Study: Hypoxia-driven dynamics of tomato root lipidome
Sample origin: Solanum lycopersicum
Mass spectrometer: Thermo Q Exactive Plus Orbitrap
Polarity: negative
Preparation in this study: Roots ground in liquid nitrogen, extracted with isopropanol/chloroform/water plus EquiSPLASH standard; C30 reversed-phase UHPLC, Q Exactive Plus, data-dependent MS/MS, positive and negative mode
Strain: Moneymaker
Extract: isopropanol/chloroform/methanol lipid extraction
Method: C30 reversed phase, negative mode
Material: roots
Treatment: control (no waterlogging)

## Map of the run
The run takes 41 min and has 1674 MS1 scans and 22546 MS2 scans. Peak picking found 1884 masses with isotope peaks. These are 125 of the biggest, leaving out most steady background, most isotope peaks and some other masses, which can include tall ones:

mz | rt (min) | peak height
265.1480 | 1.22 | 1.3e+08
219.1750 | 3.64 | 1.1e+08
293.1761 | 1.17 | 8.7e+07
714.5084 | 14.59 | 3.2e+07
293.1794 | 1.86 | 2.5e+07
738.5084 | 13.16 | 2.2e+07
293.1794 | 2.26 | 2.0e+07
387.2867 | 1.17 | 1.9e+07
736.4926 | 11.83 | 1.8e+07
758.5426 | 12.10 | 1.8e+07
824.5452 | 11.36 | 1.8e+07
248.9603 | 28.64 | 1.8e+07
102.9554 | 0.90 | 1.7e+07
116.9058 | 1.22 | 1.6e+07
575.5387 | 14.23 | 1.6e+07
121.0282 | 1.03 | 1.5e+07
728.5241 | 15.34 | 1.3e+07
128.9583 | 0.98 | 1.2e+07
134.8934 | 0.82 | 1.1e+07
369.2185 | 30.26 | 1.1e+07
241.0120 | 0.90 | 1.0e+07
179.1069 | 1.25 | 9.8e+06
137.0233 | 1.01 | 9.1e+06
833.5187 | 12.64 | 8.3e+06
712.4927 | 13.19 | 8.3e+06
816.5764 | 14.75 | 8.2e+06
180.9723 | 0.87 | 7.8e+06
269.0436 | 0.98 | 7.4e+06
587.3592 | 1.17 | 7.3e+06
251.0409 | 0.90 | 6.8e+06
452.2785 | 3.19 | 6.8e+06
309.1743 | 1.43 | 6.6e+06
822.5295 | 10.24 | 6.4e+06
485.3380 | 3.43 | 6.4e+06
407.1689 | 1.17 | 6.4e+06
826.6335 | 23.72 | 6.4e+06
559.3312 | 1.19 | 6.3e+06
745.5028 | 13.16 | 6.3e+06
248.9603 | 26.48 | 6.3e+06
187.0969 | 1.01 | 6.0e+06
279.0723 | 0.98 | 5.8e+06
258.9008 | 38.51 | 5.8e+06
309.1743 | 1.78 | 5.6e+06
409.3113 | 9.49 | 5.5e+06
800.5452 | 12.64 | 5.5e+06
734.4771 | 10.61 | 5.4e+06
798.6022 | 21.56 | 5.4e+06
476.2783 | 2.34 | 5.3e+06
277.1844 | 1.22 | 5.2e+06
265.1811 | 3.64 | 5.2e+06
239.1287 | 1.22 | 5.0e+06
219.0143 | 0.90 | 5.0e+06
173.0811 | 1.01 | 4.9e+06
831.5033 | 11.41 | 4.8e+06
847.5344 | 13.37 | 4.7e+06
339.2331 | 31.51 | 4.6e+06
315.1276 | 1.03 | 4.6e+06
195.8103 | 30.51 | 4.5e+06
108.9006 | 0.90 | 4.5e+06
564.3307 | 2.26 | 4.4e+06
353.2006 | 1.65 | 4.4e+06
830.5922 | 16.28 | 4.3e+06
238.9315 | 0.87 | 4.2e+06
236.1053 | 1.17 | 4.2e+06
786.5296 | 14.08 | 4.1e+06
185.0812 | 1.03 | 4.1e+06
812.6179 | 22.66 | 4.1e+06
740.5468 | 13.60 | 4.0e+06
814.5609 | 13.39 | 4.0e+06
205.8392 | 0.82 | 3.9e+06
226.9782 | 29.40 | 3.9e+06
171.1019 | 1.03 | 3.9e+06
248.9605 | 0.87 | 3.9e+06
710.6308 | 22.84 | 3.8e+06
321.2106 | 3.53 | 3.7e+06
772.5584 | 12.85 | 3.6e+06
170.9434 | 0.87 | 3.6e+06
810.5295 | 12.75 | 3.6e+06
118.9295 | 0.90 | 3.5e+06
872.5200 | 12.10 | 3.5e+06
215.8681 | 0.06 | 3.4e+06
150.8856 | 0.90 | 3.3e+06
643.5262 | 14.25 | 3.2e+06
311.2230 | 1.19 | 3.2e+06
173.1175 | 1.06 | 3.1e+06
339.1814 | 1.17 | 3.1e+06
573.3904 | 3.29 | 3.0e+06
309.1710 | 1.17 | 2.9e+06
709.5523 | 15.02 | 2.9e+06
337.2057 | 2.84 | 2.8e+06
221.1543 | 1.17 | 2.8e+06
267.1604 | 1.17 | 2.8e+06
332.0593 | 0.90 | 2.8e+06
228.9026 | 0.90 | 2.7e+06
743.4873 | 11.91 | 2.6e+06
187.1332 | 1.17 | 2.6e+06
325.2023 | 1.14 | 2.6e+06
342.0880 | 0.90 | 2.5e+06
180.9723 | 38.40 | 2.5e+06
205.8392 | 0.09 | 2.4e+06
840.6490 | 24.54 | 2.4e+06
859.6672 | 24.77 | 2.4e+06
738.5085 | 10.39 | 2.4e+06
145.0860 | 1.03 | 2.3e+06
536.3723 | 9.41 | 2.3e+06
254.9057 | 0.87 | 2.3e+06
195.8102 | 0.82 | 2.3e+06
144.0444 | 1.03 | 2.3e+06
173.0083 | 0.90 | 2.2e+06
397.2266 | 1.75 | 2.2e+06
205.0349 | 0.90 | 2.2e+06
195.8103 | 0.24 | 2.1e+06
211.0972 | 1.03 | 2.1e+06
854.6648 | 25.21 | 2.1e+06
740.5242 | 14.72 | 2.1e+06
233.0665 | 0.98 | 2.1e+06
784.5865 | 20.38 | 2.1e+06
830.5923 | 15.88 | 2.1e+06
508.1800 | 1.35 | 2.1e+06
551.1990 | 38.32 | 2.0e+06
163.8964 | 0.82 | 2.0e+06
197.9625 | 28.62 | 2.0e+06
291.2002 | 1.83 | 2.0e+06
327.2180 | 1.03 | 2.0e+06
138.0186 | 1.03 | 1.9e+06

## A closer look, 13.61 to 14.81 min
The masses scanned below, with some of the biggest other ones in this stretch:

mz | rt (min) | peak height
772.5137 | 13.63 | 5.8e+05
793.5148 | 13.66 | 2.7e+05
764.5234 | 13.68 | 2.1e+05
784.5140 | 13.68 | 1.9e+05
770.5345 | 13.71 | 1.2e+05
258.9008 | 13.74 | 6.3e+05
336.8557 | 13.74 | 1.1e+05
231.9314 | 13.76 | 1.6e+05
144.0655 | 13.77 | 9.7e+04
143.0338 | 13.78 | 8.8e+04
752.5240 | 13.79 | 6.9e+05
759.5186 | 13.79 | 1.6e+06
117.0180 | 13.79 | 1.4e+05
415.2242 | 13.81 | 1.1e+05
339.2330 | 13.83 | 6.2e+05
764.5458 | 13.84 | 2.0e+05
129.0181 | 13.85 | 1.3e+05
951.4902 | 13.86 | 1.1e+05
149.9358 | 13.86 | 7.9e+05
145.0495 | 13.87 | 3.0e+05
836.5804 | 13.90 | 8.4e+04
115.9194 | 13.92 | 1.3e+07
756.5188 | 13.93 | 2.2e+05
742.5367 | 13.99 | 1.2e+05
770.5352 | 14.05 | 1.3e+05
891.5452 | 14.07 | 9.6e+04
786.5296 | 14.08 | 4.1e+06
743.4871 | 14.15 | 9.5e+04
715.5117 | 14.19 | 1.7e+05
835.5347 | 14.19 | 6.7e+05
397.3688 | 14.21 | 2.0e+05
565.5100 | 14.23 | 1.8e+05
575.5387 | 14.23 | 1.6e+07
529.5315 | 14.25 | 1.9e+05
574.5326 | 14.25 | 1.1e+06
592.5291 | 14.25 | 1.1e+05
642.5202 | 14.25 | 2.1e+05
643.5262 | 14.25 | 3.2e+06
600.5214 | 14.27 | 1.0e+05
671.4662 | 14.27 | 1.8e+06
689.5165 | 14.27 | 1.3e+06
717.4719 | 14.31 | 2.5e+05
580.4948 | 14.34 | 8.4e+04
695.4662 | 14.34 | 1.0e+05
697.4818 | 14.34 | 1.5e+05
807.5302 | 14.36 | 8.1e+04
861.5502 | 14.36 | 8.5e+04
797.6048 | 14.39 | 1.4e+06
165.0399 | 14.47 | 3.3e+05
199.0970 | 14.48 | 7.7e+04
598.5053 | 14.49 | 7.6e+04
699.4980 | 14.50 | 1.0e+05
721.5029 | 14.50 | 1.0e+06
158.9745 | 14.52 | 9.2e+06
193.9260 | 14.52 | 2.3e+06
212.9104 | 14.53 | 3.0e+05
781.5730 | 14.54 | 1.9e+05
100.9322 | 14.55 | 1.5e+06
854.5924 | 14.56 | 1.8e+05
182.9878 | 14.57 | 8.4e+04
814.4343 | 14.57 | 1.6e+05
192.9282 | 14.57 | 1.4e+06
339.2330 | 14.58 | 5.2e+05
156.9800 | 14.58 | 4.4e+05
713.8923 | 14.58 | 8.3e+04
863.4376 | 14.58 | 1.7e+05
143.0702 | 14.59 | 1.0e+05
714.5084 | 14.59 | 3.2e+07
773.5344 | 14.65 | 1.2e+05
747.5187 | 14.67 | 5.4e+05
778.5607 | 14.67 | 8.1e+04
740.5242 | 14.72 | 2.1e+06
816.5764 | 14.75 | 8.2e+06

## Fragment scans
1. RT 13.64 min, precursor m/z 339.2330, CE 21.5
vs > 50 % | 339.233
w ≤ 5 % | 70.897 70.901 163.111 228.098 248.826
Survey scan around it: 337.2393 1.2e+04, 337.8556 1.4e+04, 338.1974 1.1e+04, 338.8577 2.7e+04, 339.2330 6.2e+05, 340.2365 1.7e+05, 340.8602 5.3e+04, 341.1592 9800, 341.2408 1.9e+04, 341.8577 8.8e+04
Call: Ion formula C23H31O2-; adduct and structure open. This scan alone may not settle the call.

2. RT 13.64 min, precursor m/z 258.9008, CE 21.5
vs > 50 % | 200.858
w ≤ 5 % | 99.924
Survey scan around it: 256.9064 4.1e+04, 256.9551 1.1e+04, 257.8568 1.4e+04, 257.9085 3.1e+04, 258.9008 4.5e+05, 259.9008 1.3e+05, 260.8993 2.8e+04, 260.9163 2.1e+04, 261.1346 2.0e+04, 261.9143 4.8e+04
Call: Reads as inorganic or metal-containing ion. This scan alone may not settle the call. Estimated probability 0.78.

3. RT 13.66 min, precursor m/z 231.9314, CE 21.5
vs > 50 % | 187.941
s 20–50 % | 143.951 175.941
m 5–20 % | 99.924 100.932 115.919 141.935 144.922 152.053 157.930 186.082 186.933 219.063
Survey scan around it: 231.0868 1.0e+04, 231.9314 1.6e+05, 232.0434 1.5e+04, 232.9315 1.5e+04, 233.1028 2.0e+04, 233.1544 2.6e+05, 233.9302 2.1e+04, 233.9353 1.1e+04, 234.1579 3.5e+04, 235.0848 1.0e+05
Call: Reads as inorganic or metal-containing ion. Estimated probability 0.80.

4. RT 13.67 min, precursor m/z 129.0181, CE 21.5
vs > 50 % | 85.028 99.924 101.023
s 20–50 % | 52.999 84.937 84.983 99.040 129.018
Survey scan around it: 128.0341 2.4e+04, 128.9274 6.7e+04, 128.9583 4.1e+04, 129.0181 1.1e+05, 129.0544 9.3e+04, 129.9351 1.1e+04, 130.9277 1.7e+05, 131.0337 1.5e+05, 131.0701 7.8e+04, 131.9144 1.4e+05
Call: Reads as inorganic or metal-containing ion. Estimated probability 0.80. The spectrum may be mixed.

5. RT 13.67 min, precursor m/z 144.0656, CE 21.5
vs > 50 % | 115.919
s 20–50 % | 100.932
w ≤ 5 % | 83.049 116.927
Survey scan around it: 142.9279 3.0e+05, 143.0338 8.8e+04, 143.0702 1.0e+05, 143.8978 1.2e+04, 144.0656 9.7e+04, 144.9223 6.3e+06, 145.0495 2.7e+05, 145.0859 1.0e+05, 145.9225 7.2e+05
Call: Reads as inorganic or metal-containing ion. Estimated probability 0.80.

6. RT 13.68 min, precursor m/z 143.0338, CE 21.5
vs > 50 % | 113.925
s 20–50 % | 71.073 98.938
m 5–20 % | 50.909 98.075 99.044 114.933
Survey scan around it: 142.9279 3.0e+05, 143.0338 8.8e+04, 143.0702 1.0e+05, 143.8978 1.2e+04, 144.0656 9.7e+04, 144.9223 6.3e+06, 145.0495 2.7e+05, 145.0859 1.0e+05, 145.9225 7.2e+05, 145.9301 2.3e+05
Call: Reads as inorganic or metal-containing ion. Estimated probability 0.80. The spectrum may be mixed.

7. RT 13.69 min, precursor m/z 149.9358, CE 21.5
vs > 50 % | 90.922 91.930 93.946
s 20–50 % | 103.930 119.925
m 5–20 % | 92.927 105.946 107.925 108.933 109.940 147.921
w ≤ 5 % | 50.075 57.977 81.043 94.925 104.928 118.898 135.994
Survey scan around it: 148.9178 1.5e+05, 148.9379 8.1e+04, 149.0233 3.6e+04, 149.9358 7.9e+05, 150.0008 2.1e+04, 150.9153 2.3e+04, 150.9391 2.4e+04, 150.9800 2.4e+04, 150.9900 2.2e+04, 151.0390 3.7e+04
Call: Reads as inorganic or metal-containing ion. Estimated probability 0.80.

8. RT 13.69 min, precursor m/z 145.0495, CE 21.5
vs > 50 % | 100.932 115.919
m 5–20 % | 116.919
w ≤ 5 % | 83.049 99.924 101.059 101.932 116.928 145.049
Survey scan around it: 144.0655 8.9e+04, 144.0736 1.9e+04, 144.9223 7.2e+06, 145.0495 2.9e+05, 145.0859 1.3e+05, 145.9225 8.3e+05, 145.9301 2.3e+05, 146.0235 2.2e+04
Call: Reads as inorganic or metal-containing ion. Estimated probability 0.80. The spectrum may be mixed.

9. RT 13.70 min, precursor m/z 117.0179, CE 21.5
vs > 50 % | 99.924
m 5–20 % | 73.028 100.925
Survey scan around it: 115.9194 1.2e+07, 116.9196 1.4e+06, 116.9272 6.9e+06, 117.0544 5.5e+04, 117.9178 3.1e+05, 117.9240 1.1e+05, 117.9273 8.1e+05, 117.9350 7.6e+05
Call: Reads as inorganic or metal-containing ion. Estimated probability 0.80. The spectrum may be mixed.

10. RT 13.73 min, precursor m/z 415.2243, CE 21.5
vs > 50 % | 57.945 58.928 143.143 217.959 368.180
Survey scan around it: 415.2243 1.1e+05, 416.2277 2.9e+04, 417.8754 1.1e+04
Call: Ion formula probably C23H31N2O5-. This scan alone may not settle the call. Some main peaks are unassigned, so the spectrum may be mixed.

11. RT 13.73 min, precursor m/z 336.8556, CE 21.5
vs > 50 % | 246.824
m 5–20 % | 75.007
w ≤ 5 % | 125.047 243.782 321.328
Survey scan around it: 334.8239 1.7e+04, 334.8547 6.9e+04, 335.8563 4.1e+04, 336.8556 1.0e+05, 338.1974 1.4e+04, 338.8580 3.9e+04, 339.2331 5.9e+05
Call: Reads as inorganic or metal-containing ion. Estimated probability 0.65.

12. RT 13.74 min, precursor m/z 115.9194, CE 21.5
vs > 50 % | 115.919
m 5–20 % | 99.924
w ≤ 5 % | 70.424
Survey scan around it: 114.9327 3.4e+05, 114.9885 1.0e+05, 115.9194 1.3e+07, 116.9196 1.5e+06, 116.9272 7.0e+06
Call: Reads as inorganic or metal-containing ion. This scan alone may not settle the call. Estimated probability 0.78.

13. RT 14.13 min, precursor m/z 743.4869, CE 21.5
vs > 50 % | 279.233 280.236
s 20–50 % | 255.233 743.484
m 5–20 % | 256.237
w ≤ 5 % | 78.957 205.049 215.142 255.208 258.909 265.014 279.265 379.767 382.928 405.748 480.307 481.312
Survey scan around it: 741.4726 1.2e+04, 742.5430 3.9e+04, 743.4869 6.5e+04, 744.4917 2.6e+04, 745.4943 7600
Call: Ion formula C40H72O10P-; adduct and structure open. Estimated probability 0.97. Class: Glycerophospholipids.
Assigned peaks: 255.233 = C16H31O2-; 279.233 = C18H31O2-; 743.484 = precursor

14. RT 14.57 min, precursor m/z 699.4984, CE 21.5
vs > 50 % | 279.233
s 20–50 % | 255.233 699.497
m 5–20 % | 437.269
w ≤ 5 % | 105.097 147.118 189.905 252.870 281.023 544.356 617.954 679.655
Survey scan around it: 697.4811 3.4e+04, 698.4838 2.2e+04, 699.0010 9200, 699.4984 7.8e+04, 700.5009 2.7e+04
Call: Likely formula C39H73O8P ([M-H]-, ion C39H72O8P-). Estimated probability 0.97. Class: Glycerophospholipids.
Assigned peaks: 255.233 = C16H31O2-; 279.233 = C18H31O2-; 699.497 = precursor

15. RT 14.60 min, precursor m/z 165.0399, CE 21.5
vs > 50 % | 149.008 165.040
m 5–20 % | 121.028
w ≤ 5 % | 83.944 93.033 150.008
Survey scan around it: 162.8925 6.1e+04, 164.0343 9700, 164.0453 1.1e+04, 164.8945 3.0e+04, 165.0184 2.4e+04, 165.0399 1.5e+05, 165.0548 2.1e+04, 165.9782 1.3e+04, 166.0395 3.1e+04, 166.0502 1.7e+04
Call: The ion is best explained as C4H4F3N4-.

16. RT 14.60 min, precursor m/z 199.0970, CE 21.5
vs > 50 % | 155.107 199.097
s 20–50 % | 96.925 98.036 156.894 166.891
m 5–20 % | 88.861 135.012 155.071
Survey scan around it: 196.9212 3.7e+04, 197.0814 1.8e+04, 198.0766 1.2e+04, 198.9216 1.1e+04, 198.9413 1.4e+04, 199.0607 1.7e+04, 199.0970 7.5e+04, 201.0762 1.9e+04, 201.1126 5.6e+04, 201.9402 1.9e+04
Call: Precursor loses CO2 to 155.107.

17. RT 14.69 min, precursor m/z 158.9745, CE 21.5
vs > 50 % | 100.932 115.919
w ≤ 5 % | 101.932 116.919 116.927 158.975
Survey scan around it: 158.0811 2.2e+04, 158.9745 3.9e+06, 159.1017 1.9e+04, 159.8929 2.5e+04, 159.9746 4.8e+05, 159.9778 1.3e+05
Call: Reads as inorganic or metal-containing ion. Estimated probability 0.80.

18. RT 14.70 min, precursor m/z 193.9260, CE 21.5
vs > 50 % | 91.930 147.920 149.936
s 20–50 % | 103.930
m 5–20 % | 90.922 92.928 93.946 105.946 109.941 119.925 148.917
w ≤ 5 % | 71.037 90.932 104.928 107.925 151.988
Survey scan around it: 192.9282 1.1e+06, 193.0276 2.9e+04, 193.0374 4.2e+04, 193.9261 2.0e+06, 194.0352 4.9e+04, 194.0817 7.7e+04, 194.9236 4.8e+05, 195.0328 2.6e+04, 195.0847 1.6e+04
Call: Reads as inorganic or metal-containing ion. Estimated probability 0.80.

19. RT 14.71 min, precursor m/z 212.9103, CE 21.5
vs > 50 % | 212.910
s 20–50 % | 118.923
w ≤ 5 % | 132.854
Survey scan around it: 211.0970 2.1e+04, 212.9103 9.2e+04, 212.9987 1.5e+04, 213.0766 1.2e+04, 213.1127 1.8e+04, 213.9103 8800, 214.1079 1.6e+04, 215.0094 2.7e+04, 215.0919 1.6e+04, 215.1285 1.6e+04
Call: Reads as inorganic or metal-containing ion. This scan alone may not settle the call. Estimated probability 0.78.

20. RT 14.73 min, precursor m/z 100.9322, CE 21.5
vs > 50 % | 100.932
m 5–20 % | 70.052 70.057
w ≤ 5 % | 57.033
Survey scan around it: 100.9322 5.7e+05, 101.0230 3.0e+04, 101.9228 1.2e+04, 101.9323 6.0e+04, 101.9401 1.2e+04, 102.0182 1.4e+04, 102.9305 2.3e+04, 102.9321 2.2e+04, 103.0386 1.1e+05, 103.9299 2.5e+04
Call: Reads as inorganic or metal-containing ion. This scan alone may not settle the call. Estimated probability 0.78.

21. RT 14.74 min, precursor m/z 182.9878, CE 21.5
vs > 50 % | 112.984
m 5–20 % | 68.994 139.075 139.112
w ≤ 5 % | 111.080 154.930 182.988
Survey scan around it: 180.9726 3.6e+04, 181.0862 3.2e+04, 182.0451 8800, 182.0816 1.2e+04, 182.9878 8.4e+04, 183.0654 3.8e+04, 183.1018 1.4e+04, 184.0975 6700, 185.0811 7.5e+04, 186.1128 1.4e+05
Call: Reads as inorganic or metal-containing ion. This scan alone may not settle the call. Estimated probability 0.78.

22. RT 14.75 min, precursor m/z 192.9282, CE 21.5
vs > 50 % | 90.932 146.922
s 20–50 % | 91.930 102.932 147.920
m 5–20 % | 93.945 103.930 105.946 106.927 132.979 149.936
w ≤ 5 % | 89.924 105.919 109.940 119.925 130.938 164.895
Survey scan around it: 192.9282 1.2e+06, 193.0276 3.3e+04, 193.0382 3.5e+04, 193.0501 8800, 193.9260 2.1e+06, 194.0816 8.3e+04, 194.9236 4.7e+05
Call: Reads as inorganic or metal-containing ion. Estimated probability 0.80.

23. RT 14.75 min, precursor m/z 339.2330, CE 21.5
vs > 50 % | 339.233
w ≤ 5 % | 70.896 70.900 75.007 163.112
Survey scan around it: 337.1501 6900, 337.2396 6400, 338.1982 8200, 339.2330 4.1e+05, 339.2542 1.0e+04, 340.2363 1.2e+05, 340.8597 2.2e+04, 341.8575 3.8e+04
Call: Ion formula C23H31O2-; adduct and structure open.

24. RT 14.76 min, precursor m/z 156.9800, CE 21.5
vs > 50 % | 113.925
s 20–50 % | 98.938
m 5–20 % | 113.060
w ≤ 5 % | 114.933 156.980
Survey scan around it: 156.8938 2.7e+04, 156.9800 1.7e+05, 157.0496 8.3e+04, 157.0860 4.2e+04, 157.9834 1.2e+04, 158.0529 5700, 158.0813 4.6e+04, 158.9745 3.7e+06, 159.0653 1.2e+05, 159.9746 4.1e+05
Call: Reads as inorganic or metal-containing ion. Estimated probability 0.80.

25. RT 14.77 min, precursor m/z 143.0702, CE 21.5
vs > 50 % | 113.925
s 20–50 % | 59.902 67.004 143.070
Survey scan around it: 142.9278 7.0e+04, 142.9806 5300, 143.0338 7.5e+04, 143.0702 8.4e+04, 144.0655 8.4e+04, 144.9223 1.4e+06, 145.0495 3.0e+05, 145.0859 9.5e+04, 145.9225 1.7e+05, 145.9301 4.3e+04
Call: Reads as inorganic or metal-containing ion. This scan alone may not settle the call. Estimated probability 0.78. The spectrum may be mixed.

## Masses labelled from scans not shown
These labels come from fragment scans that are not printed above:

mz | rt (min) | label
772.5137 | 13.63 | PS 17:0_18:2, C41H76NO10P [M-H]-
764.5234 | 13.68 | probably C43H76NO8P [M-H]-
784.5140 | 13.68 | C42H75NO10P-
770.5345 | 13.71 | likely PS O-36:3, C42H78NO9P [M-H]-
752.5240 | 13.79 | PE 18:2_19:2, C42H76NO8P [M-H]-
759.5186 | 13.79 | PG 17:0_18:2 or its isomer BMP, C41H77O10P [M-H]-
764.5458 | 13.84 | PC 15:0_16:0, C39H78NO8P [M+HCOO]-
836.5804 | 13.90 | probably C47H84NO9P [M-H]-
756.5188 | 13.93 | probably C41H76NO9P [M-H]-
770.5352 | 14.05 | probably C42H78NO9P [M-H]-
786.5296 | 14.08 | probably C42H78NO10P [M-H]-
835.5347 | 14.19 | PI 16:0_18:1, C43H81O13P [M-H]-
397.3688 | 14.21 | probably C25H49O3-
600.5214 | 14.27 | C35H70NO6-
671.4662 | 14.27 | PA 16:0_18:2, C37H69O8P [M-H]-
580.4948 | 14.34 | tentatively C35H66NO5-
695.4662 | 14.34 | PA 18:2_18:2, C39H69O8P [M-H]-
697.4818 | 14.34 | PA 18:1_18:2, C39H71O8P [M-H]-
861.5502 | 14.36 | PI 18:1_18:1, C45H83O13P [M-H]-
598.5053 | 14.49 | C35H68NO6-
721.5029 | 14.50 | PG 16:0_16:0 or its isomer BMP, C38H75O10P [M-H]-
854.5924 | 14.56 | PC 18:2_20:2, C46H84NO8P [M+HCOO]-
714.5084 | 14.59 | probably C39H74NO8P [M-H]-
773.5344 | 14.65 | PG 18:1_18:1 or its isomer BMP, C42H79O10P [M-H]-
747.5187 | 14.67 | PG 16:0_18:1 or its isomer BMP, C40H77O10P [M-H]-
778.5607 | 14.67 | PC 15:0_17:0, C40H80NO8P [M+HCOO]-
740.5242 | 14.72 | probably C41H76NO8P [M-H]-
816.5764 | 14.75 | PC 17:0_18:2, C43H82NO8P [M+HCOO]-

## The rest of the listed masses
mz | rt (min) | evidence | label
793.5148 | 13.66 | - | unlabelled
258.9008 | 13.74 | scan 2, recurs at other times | probably an inorganic or metal-containing ion (perhaps background, or a peak's tail)
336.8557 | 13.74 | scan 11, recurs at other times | probably an inorganic or metal-containing ion (perhaps background, or a peak's tail)
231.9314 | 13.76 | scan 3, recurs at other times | probably an inorganic or metal-containing ion (perhaps background, or a peak's tail)
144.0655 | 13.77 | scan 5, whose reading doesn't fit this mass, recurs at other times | unlabelled (perhaps background, or a peak's tail)
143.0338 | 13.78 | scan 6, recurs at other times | probably an inorganic or metal-containing ion (perhaps background, or a peak's tail)
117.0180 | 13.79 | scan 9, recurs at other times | probably an inorganic or metal-containing ion (perhaps background, or a peak's tail)
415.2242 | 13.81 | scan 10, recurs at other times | tentatively C23H31N2O5- (the spectrum may be mixed) (perhaps background, or a peak's tail)
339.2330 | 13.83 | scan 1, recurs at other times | probably C23H31O2- (perhaps background, or a peak's tail)
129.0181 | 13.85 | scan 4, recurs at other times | probably an inorganic or metal-containing ion (perhaps background, or a peak's tail)
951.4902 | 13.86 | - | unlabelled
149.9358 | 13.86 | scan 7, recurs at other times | probably an inorganic or metal-containing ion (perhaps background, or a peak's tail)
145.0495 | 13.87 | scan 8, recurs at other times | probably an inorganic or metal-containing ion (perhaps background, or a peak's tail)
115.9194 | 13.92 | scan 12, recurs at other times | probably an inorganic or metal-containing ion (perhaps background, or a peak's tail)
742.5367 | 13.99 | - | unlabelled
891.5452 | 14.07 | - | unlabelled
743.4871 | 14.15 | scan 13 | C40H72O10P-
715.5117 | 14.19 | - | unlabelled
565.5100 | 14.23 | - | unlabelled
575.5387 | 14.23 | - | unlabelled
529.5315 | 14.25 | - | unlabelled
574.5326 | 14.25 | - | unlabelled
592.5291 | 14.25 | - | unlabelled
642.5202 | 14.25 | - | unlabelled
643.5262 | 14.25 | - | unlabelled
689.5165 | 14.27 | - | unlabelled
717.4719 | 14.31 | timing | probably [M+HCOO]- of the molecule that gives 671.4662 (PA 16:0_18:2)
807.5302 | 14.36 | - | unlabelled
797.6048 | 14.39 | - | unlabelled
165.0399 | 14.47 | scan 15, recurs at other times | C4H4F3N4- (perhaps background, or a peak's tail)
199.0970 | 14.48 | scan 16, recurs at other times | unlabelled (perhaps background, or a peak's tail)
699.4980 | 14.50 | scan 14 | probably C39H73O8P [M-H]-
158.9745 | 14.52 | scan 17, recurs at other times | probably an inorganic or metal-containing ion (perhaps background, or a peak's tail)
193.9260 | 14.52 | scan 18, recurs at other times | probably an inorganic or metal-containing ion (perhaps background, or a peak's tail)
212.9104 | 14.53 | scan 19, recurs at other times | probably an inorganic or metal-containing ion (perhaps background, or a peak's tail)
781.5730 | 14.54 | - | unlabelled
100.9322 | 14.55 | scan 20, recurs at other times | probably an inorganic or metal-containing ion (perhaps background, or a peak's tail)
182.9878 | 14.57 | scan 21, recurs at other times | probably an inorganic or metal-containing ion (perhaps background, or a peak's tail)
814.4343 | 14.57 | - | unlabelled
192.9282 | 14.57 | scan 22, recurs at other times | probably an inorganic or metal-containing ion (perhaps background, or a peak's tail)
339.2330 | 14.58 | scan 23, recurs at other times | probably C23H31O2- (perhaps background, or a peak's tail)
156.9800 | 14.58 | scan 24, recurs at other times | probably an inorganic or metal-containing ion (perhaps background, or a peak's tail)
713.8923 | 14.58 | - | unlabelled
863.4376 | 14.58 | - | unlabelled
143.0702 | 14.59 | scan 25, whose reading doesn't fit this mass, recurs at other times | unlabelled (perhaps background, or a peak's tail)

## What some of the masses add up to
- At 14.27 min, 2 masses probably come from one molecule, PA 16:0_18:2 (C37H69O8P): 671.4662 [M-H]- and 717.4719 [M+HCOO]-.